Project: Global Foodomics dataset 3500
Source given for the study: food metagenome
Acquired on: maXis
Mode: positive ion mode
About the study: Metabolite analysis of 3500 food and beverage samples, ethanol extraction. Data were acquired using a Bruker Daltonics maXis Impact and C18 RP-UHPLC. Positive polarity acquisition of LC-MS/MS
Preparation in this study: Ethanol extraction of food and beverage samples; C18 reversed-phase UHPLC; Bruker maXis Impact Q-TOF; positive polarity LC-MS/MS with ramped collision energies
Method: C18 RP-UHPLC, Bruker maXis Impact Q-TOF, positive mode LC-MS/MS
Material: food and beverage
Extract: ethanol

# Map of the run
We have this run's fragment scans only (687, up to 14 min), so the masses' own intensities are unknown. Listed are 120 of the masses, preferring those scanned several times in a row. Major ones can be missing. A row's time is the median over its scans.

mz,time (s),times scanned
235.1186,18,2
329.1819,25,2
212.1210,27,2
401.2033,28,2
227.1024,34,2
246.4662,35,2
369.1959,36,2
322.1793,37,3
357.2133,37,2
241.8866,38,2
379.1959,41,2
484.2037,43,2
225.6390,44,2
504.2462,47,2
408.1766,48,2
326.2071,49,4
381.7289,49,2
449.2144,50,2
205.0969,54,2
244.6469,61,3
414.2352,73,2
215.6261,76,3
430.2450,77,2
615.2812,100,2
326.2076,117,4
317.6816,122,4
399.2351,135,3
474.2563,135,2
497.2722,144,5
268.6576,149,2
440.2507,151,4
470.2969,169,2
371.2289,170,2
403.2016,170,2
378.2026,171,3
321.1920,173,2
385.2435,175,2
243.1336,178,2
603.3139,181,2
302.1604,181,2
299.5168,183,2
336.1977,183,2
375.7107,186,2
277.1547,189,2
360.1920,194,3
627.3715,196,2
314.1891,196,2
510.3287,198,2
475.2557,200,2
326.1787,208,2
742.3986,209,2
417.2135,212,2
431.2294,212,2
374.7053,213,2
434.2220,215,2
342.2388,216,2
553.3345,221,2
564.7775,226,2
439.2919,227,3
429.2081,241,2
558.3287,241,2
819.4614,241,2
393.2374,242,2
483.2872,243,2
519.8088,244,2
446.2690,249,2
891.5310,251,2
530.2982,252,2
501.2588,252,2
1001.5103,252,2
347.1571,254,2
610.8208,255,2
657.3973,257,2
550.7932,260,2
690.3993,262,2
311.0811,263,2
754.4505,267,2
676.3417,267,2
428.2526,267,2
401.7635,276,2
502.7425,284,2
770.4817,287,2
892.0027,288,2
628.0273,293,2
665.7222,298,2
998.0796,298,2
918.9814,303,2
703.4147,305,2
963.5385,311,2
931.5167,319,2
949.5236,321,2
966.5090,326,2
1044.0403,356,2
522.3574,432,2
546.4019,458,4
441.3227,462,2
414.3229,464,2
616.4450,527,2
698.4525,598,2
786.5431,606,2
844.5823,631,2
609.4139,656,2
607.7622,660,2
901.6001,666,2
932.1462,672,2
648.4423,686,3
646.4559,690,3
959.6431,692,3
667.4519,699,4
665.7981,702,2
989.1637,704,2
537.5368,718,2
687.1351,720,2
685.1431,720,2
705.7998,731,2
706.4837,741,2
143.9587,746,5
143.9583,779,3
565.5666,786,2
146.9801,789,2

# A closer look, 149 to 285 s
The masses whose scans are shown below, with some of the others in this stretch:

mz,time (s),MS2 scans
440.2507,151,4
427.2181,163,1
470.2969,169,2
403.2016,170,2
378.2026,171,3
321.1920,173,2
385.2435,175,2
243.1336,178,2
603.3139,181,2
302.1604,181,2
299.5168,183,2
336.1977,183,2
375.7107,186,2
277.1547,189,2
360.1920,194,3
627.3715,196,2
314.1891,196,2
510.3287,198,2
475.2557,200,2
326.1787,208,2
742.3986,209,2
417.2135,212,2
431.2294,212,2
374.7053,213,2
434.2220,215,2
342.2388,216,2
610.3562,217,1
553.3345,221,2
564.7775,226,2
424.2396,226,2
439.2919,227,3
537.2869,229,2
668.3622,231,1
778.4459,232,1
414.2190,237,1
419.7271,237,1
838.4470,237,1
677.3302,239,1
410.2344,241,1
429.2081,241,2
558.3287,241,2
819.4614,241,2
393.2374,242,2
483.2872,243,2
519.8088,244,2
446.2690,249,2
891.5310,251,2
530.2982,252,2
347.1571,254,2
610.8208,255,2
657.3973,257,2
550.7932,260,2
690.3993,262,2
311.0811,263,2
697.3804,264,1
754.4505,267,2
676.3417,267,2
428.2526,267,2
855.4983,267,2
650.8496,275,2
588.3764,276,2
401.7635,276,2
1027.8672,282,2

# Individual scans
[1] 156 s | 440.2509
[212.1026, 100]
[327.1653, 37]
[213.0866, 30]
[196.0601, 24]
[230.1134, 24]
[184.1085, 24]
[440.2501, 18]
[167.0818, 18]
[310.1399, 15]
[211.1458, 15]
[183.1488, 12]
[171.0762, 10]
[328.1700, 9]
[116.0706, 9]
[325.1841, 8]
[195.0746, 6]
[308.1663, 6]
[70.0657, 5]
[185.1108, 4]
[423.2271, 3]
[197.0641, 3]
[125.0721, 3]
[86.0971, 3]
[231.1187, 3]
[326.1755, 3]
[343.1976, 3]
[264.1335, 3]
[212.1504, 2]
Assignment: Ion C20H34N5O6+, likely [M+H]+ of C20H33N5O6; structure open.
Candidates for C20H33N5O6 [M+H]+, with the chance of each:
  CC(C)CC(N)C(=O)N1CCCC1C(=O)NC(CC(N)=O)C(=O)N1CCCC1C(=O)O (in silico) (0.06)
  CCC(C)C(N)C(=O)N1CCCC1C(=O)NC(CC(N)=O)C(=O)N1CCCC1C(=O)O (in silico) (0.04)
  not listed (0.90)
Annotated peaks:
  440.2501 = C20H34N5O6+ (precursor)
  327.1653 = C14H23N4O5+ loss of C6H11NO
  310.1399 = C14H20N3O5+ loss of C6H14N2O
  230.1134 = C9H16N3O4+
  213.0866 = C9H13N2O4+
  212.1026 = C9H14N3O3+
  196.0601 = C9H10NO4+
  184.1085 = C8H14N3O2+
  183.1488 = C10H19N2O+
  171.0762 = C7H11N2O3+
  167.0818 = C8H11N2O2+
  116.0706 = C5H10NO2+
  70.0657 = C4H8N+

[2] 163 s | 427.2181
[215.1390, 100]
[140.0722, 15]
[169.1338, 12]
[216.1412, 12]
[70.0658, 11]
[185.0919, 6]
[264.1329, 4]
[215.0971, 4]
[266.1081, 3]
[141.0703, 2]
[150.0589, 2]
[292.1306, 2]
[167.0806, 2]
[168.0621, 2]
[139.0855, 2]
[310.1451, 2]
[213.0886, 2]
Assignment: Ion C19H31N4O7+, likely [M+H]+ of C19H30N4O7; structure open. Likely class: Polypeptides.
Annotated peaks:
  215.1390 = C10H19N2O3+
  185.0919 = C8H13N2O3+
  169.1338 = C9H17N2O+
  70.0658 = C4H8N+

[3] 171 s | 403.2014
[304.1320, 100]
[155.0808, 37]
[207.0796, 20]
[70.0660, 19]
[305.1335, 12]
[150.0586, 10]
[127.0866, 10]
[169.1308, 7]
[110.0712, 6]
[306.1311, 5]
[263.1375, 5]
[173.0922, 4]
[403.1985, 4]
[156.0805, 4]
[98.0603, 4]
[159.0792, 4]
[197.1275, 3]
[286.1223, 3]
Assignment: Ion C17H31N4O5S+, likely [M+H]+ of C17H30N4O5S; structure open. Likely class: Polypeptides.
Candidates for C17H30N4O5S [M+H]+, with the chance of each:
  CSCCC(NC(=O)CNC(=O)C1CCCN1C(=O)C(N)C(C)C)C(=O)O (in silico) (0.20)
  not listed (0.80)
Annotated peaks:
  403.1985 = C17H31N4O5S+ (precursor)
  304.1320 = C12H22N3O4S+ loss of C5H9NO
  173.0922 = C7H13N2O3+
  155.0808 = C7H11N2O2+
  150.0586 = C5H12NO2S+
  127.0866 = C6H11N2O+
  110.0712 = C5H8N3+
  70.0660 = C4H8N+

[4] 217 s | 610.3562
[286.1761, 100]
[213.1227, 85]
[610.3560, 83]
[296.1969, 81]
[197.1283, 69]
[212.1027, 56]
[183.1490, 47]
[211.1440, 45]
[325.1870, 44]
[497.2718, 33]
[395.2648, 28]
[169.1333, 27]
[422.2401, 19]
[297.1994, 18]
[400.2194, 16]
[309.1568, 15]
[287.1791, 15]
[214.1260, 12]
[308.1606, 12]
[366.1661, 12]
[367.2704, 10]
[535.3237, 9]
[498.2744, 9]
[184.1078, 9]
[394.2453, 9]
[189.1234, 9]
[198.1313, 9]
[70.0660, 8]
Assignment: Small ions: 169.1333 C9H17N2O+. Candidate ion formulas, none certain: C28H48N7O8+ 0.20. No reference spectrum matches.

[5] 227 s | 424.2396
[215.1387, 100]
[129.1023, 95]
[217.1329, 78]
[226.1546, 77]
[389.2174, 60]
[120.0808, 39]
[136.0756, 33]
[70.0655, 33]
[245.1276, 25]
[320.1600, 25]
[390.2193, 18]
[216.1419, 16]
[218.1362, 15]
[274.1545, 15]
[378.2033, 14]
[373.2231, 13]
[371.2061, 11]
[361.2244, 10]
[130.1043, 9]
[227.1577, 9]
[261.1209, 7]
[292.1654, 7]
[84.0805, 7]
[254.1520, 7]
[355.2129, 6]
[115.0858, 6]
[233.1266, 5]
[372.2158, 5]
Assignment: Small ions: 136.0756 C8H10NO+, 129.1023 C6H13N2O+, 120.0808 C8H10N+, 115.0858 C5H11N2O+, 84.0805 C5H10N+, 70.0655 C4H8N+. Commonly read as 136.0756 (tyrosine immonium), 120.0808 (phenylalanine immonium), 70.0655 (proline immonium), though other structures fit. Candidate ion formulas, none certain: C16H34N5O8+ 0.09. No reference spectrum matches.

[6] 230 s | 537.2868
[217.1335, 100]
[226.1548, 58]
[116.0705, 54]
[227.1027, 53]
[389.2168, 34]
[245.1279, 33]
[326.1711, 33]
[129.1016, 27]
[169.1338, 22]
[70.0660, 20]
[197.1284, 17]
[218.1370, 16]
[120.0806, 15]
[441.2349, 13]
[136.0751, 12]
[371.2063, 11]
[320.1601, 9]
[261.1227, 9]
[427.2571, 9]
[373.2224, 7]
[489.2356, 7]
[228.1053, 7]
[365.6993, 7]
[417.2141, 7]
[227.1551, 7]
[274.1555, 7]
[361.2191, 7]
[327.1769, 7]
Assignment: Small ions: 169.1338 C9H17N2O+, 120.0806 C8H10N+, 116.0705 C5H10NO2+. Candidate ion formulas, none certain: C21H41N6O10+ 0.09. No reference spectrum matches.

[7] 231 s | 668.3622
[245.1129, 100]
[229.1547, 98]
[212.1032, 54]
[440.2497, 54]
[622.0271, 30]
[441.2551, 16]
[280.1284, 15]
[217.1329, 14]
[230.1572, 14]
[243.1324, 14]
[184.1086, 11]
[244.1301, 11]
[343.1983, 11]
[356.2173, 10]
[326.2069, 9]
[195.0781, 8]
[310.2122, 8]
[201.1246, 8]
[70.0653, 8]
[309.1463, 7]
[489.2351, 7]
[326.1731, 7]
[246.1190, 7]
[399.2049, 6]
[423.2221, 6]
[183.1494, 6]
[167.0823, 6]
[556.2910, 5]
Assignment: Ion C30H50N7O10+, likely [M+H]+ of C30H49N7O10; structure open.
Annotated peaks:
  489.2351 = C24H33N4O7+ loss of C6H17N3O3
  356.2173 = C17H30N3O5+
  326.2069 = C16H28N3O4+
  310.2122 = C16H28N3O3+
  309.1463 = C16H17N6O+
  280.1284 = C13H18N3O4+
  245.1129 = C10H17N2O5+
  244.1301 = C11H14N7+
  243.1324 = C9H17N5O3+•
  229.1547 = C11H21N2O3+
  217.1329 = C13H17N2O+
  212.1032 = C9H14N3O3+
  184.1086 = C8H14N3O2+
  183.1494 = C10H19N2O+
  167.0823 = C8H11N2O2+
  70.0653 = C4H8N+

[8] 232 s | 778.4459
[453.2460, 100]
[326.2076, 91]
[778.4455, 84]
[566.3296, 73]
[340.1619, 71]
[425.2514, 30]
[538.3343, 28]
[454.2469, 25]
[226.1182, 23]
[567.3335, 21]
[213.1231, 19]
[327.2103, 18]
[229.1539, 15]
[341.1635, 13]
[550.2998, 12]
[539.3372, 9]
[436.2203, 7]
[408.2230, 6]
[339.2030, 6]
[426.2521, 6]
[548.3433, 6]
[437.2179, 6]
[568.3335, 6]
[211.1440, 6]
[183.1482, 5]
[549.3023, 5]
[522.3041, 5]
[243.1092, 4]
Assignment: Tentatively CCC(C)C(NC(=O)C(CC(N)=O)NC(=O)C(CCC(N)=O)NC(=O)C1CCCN1C(=O)C(N)CC(C)C)C(=O)N1CCCC1C(=O)N1CCCC1C(=O)O or a related isomer (C36H59N9O10, [M+H]+). Likely class: Polypeptides.
Candidates for C36H59N9O10 [M+H]+, with the chance of each:
  CCC(C)C(NC(=O)C(CC(N)=O)NC(=O)C(CCC(N)=O)NC(=O)C1CCCN1C(=O)C(N)CC(C)C)C(=O)N1CCCC1C(=O)N1CCCC1C(=O)O (0.41)
  not listed (0.59)
Annotated peaks:
  778.4455 = C36H60N9O10+ (precursor)
  549.3023 = C26H41N6O7+
  229.1539 = C11H21N2O3+
  226.1182 = C10H16N3O3+
  213.1231 = C10H17N2O3+
  211.1440 = C11H19N2O2+
  183.1482 = C10H19N2O+

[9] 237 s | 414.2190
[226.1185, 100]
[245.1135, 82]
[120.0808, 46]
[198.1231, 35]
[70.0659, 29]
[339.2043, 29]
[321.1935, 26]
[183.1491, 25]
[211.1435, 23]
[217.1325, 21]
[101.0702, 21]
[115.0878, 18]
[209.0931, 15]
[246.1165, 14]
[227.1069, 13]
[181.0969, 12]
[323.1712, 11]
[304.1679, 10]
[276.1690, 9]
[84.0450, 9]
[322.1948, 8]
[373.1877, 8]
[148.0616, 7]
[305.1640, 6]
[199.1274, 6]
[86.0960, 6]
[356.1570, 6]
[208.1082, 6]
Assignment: Small ions: 148.0616 C6H6N5+, 120.0808 C8H10N+, 101.0702 C4H9N2O+, 86.0960 C5H12N+, 84.0450 C4H6NO+. Commonly read as 120.0808 (phenylalanine immonium), though other structures fit. Formula: undetermined. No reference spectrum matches.

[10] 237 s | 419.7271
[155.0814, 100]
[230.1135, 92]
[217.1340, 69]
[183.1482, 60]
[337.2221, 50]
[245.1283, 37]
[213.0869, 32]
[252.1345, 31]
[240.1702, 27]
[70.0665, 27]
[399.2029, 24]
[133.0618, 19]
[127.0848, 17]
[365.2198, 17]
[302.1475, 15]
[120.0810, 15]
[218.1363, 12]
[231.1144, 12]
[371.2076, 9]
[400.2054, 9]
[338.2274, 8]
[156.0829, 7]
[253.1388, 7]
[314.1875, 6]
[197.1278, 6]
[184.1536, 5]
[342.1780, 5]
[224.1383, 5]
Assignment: Small ions: 155.0814 C7H11N2O2+, 120.0810 C8H10N+. Commonly read as 120.0810 (phenylalanine immonium), though other structures fit. Formula: undetermined. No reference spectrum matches.

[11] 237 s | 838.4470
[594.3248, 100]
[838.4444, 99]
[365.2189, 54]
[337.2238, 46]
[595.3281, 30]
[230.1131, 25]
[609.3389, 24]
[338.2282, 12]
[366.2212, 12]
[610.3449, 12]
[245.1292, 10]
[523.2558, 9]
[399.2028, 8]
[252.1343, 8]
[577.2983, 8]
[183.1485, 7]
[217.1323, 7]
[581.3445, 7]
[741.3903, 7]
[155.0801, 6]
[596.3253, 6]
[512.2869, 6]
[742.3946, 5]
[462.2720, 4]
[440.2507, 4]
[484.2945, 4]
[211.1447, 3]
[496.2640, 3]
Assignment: Tentatively CCC(C)C(NC(=O)C1CCCN1C(=O)CNC(=O)C1CCCN1C(=O)C(Cc1ccccc1)NC(=O)C1CCCN1)C(=O)N1CCCC1C(=O)NC(CC(N)=O)C(=O)O or a related isomer (C41H59N9O10, [M+H]+). Likely class: Peptidomimetics.
Annotated peaks:
  838.4444 = C41H60N9O10+ (precursor)
  742.3946 = C40H52N7O7+
  741.3903 = C36H53N8O9+ loss of C5H7NO
  523.2558 = C28H35N4O6+
  337.2238 = C17H29N4O3+
  252.1343 = C12H18N3O3+
  245.1292 = C14H17N2O2+
  230.1131 = C9H16N3O4+
  183.1485 = C10H19N2O+

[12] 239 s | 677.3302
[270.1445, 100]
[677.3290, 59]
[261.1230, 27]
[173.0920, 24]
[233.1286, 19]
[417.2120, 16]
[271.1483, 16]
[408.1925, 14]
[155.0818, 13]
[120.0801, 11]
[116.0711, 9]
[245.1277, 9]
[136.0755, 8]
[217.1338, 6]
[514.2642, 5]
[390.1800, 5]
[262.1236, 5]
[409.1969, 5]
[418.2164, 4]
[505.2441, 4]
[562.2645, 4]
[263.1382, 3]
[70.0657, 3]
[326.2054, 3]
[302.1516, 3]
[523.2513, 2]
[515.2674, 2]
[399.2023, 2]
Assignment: Likely NC(Cc1ccc(O)cc1)C(=O)N1CCCC1C(=O)NC(Cc1ccccc1)C(=O)N1CCCC1C(=O)NCC(=O)N1CCCC1C(=O)O or a close isomer (C35H44N6O8, [M+H]+). Likely class: Carboxylic acids and derivatives.
Annotated peaks:
  677.3290 = C35H45N6O8+ (precursor)
  514.2642 = C26H36N5O6+ loss of C9H9NO2
  417.2120 = C21H29N4O5+
  408.1925 = C23H26N3O4+
  390.1800 = C23H24N3O3+
  270.1445 = C12H20N3O4+
  261.1230 = C14H17N2O3+
  245.1277 = C14H17N2O2+
  233.1286 = C13H17N2O2+
  217.1338 = C13H17N2O+
  173.0920 = C7H13N2O3+
  155.0818 = C7H11N2O2+
  136.0755 = C8H10NO+
  120.0801 = C8H10N+
  116.0711 = C5H10NO2+

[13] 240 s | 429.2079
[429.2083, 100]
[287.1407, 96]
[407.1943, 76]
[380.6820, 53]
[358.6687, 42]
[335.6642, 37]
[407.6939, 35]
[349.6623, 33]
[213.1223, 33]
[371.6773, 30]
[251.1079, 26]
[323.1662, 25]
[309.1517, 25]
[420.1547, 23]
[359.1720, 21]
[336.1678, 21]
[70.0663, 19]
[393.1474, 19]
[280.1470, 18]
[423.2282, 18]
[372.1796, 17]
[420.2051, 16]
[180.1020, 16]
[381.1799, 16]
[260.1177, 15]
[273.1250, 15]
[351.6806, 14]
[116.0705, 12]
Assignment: Small ions: 116.0705 C5H10NO2+. Formula: undetermined. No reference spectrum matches.

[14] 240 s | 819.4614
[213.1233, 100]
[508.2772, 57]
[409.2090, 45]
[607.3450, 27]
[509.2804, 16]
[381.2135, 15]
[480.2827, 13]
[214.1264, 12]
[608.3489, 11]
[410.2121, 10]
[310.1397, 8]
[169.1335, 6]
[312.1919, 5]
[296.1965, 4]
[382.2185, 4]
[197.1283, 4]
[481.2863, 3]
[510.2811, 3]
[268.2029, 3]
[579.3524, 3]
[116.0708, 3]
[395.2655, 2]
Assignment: Ion formula probably C39H63N8O11+.
Annotated peaks:
  508.2772 = C24H38N5O7+
  296.1965 = C15H26N3O3+
  213.1233 = C10H17N2O3+
  169.1335 = C9H17N2O+

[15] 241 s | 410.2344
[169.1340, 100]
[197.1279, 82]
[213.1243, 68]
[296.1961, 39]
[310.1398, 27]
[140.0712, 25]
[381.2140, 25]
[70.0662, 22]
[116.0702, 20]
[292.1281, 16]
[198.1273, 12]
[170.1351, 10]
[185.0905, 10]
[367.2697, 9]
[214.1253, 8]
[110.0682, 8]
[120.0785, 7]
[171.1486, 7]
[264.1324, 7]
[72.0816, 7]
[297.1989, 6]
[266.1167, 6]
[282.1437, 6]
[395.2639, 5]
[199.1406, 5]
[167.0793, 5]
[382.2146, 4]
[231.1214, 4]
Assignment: Small ions: 169.1340 C9H17N2O+, 116.0702 C5H10NO2+. Formula: undetermined. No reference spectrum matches.

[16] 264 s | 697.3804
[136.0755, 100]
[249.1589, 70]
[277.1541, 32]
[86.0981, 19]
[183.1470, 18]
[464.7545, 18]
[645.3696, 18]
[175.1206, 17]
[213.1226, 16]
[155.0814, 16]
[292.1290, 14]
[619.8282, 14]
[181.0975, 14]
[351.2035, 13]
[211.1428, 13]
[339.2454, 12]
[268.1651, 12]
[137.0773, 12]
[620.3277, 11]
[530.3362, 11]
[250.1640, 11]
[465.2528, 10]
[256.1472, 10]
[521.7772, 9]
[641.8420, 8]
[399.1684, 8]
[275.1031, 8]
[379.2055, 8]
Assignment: Small ions: 155.0814 C7H11N2O2+, 136.0755 C8H10NO+. Commonly read as 136.0755 (tyrosine immonium), though other structures fit. Formula: undetermined. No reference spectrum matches.

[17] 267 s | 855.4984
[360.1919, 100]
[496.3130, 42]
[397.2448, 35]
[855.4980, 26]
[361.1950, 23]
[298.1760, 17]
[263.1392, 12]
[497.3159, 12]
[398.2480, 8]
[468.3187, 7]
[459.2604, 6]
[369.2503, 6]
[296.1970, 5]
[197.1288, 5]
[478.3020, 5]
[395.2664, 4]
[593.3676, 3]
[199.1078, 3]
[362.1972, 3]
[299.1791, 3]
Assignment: Tentatively CC(C)C(NC(=O)C(NC(=O)C1CCCN1C(=O)C(N)C(C)O)C(C)C)C(=O)NC(C(=O)N1CCCC1C(=O)N1CCCC1C(=O)NC(Cc1ccccc1)C(=O)O)C(C)C or a related isomer (C43H66N8O10, [M+H]+). Likely class: Polypeptides.
Annotated peaks:
  855.4980 = C43H67N8O10+ (precursor)
  468.3187 = C23H42N5O5+
  296.1970 = C15H26N3O3+
  263.1392 = C14H19N2O3+
  197.1288 = C10H17N2O2+

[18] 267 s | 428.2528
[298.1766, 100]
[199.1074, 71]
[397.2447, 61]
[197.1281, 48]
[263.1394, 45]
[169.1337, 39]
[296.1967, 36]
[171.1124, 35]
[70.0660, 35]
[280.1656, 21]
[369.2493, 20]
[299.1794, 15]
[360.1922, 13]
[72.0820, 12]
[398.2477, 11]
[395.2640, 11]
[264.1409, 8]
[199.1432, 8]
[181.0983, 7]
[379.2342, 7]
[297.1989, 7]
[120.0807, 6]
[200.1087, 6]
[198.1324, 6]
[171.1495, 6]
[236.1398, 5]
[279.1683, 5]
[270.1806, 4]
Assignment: Small ions: 171.1495 C9H19N2O+, 171.1124 C8H15N2O2+, 169.1337 C9H17N2O+, 120.0807 C8H10N+. Formula: undetermined. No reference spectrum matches.

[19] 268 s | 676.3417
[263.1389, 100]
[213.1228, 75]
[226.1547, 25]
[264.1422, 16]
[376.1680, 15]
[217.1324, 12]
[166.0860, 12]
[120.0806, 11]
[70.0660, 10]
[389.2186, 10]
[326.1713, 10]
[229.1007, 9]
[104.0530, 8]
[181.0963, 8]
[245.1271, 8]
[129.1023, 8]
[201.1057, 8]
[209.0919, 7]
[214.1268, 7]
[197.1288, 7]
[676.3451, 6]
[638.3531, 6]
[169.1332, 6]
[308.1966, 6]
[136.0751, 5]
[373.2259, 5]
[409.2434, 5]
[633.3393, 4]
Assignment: Small ions: 169.1332 C9H17N2O+, 129.1023 C6H13N2O+, 120.0806 C8H10N+. Formula: undetermined. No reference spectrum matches.

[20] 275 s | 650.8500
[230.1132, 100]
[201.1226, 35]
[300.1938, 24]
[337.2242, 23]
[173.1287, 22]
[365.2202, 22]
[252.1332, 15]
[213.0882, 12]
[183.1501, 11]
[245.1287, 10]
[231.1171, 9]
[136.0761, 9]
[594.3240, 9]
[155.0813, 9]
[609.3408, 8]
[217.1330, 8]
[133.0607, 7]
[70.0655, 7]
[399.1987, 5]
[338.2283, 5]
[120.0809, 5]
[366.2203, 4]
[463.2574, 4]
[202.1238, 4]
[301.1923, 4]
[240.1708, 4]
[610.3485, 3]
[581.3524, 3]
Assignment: Small ions: 173.1287 C8H17N2O2+, 155.0813 C7H11N2O2+, 136.0761 C8H10NO+, 70.0655 C4H8N+. Formula: undetermined. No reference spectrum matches.

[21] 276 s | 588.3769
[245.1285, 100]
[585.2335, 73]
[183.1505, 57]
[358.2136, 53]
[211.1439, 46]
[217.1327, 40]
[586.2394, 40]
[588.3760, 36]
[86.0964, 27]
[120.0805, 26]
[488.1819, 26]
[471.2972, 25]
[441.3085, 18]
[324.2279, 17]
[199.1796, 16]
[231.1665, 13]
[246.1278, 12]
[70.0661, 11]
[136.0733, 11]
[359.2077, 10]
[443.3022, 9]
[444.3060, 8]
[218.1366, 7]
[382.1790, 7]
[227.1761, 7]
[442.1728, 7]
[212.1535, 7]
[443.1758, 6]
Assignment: Ion C31H50N5O6+, likely [M+H]+ of C31H49N5O6; structure open. Likely class: Polypeptides.
Candidates for C31H49N5O6 [M+H]+, with the chance of each:
  CCC(C)C(NC(=O)C(NC(=O)C1CCCN1C(=O)C(N)Cc1ccccc1)C(C)CC)C(=O)NC(C(=O)O)C(C)C (0.15)
  CCC(C)C(NC(=O)C1CCCN1C(=O)C(N)Cc1ccccc1)C(=O)NC(CC(C)C)C(=O)NC(C(=O)O)C(C)C (0.04)
  not listed (0.81)
Annotated peaks:
  588.3760 = C31H50N5O6+ (precursor)
  471.2972 = C26H39N4O4+ loss of C5H11NO2
  444.3060 = C22H42N3O6+ loss of C9H8N2
  443.3022 = C25H39N4O3+ loss of C6H11NO3
  359.2077 = C19H27N4O3+
  324.2279 = C17H30N3O3+
  246.1278 = C18H16N+
  245.1285 = C14H17N2O2+
  227.1761 = C12H23N2O2+
  217.1327 = C13H17N2O+
  211.1439 = C11H19N2O2+
  199.1796 = C11H23N2O+
  120.0805 = C8H10N+
  86.0964 = C5H12N+

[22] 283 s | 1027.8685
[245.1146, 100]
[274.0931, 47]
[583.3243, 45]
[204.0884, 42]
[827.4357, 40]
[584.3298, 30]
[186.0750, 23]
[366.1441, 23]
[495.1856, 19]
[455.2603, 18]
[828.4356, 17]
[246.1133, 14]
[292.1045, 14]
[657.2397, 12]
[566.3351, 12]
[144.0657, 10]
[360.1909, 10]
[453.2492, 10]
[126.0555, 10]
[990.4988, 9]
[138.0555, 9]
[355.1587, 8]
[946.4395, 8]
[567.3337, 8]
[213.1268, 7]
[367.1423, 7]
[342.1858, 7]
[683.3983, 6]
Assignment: Small ions: 144.0657 C6H10NO3+, 126.0555 C6H8NO2+. Formula: undetermined. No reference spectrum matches.

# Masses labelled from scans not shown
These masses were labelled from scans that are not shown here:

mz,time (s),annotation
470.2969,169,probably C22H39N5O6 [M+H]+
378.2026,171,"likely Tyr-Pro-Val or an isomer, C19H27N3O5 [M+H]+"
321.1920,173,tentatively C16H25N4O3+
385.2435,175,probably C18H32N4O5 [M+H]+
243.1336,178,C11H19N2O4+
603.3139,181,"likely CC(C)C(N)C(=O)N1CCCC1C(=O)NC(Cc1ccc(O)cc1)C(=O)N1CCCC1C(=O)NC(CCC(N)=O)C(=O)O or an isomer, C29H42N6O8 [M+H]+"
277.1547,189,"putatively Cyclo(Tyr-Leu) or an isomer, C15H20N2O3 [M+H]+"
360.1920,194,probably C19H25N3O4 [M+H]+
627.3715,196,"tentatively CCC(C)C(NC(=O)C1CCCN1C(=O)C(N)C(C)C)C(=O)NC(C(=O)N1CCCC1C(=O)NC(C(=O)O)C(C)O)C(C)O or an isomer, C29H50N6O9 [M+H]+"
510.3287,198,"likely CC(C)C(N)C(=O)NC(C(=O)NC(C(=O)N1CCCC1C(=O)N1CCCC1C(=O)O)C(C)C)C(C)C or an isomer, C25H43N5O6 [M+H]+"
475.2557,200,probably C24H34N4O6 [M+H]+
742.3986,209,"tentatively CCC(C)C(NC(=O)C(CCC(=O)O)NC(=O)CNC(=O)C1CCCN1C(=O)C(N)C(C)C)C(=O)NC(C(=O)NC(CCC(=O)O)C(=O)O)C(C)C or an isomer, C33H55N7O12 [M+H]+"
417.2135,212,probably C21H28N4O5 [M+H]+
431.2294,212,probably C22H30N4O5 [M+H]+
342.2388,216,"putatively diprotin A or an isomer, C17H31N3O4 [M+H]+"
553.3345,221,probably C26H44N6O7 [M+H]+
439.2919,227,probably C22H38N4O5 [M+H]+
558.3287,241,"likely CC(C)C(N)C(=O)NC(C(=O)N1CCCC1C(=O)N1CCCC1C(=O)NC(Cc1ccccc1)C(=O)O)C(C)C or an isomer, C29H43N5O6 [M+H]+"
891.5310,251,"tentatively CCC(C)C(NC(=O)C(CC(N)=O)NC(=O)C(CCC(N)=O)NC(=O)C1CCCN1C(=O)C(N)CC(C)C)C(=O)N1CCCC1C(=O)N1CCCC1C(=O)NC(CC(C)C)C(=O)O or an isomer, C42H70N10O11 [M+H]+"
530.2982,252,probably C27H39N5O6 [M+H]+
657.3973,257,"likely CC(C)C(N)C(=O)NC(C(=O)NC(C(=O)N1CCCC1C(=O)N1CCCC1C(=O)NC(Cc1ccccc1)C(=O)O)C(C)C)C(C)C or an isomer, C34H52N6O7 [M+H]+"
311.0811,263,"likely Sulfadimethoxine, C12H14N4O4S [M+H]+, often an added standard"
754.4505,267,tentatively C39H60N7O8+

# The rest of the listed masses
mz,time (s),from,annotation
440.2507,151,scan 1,probably C20H33N5O6 [M+H]+
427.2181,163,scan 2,probably C19H30N4O7 [M+H]+
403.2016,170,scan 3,probably C17H30N4O5S [M+H]+
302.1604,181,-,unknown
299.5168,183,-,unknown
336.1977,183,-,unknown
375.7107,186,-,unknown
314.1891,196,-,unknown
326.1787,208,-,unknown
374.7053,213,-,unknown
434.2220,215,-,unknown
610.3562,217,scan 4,unknown
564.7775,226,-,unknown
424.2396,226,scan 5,unknown
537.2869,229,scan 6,unknown
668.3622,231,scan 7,probably C30H49N7O10 [M+H]+
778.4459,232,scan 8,"tentatively CCC(C)C(NC(=O)C(CC(N)=O)NC(=O)C(CCC(N)=O)NC(=O)C1CCCN1C(=O)C(N)CC(C)C)C(=O)N1CCCC1C(=O)N1CCCC1C(=O)O or an isomer, C36H59N9O10 [M+H]+"
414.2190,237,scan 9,unknown
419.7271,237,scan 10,unknown
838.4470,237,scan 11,"tentatively CCC(C)C(NC(=O)C1CCCN1C(=O)CNC(=O)C1CCCN1C(=O)C(Cc1ccccc1)NC(=O)C1CCCN1)C(=O)N1CCCC1C(=O)NC(CC(N)=O)C(=O)O or an isomer, C41H59N9O10 [M+H]+"
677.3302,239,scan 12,"likely NC(Cc1ccc(O)cc1)C(=O)N1CCCC1C(=O)NC(Cc1ccccc1)C(=O)N1CCCC1C(=O)NCC(=O)N1CCCC1C(=O)O or an isomer, C35H44N6O8 [M+H]+"
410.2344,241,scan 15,unknown
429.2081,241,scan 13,unknown
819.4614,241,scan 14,tentatively C39H63N8O11+
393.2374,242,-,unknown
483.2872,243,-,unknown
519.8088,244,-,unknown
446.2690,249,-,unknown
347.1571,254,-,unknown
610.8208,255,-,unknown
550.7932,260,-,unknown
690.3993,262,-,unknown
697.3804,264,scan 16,unknown
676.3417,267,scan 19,unknown
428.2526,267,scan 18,unknown
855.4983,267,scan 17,"tentatively CC(C)C(NC(=O)C(NC(=O)C1CCCN1C(=O)C(N)C(C)O)C(C)C)C(=O)NC(C(=O)N1CCCC1C(=O)N1CCCC1C(=O)NC(Cc1ccccc1)C(=O)O)C(C)C or an isomer, C43H66N8O10 [M+H]+"
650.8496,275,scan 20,unknown
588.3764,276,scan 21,probably C31H49N5O6 [M+H]+
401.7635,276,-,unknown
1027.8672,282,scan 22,unknown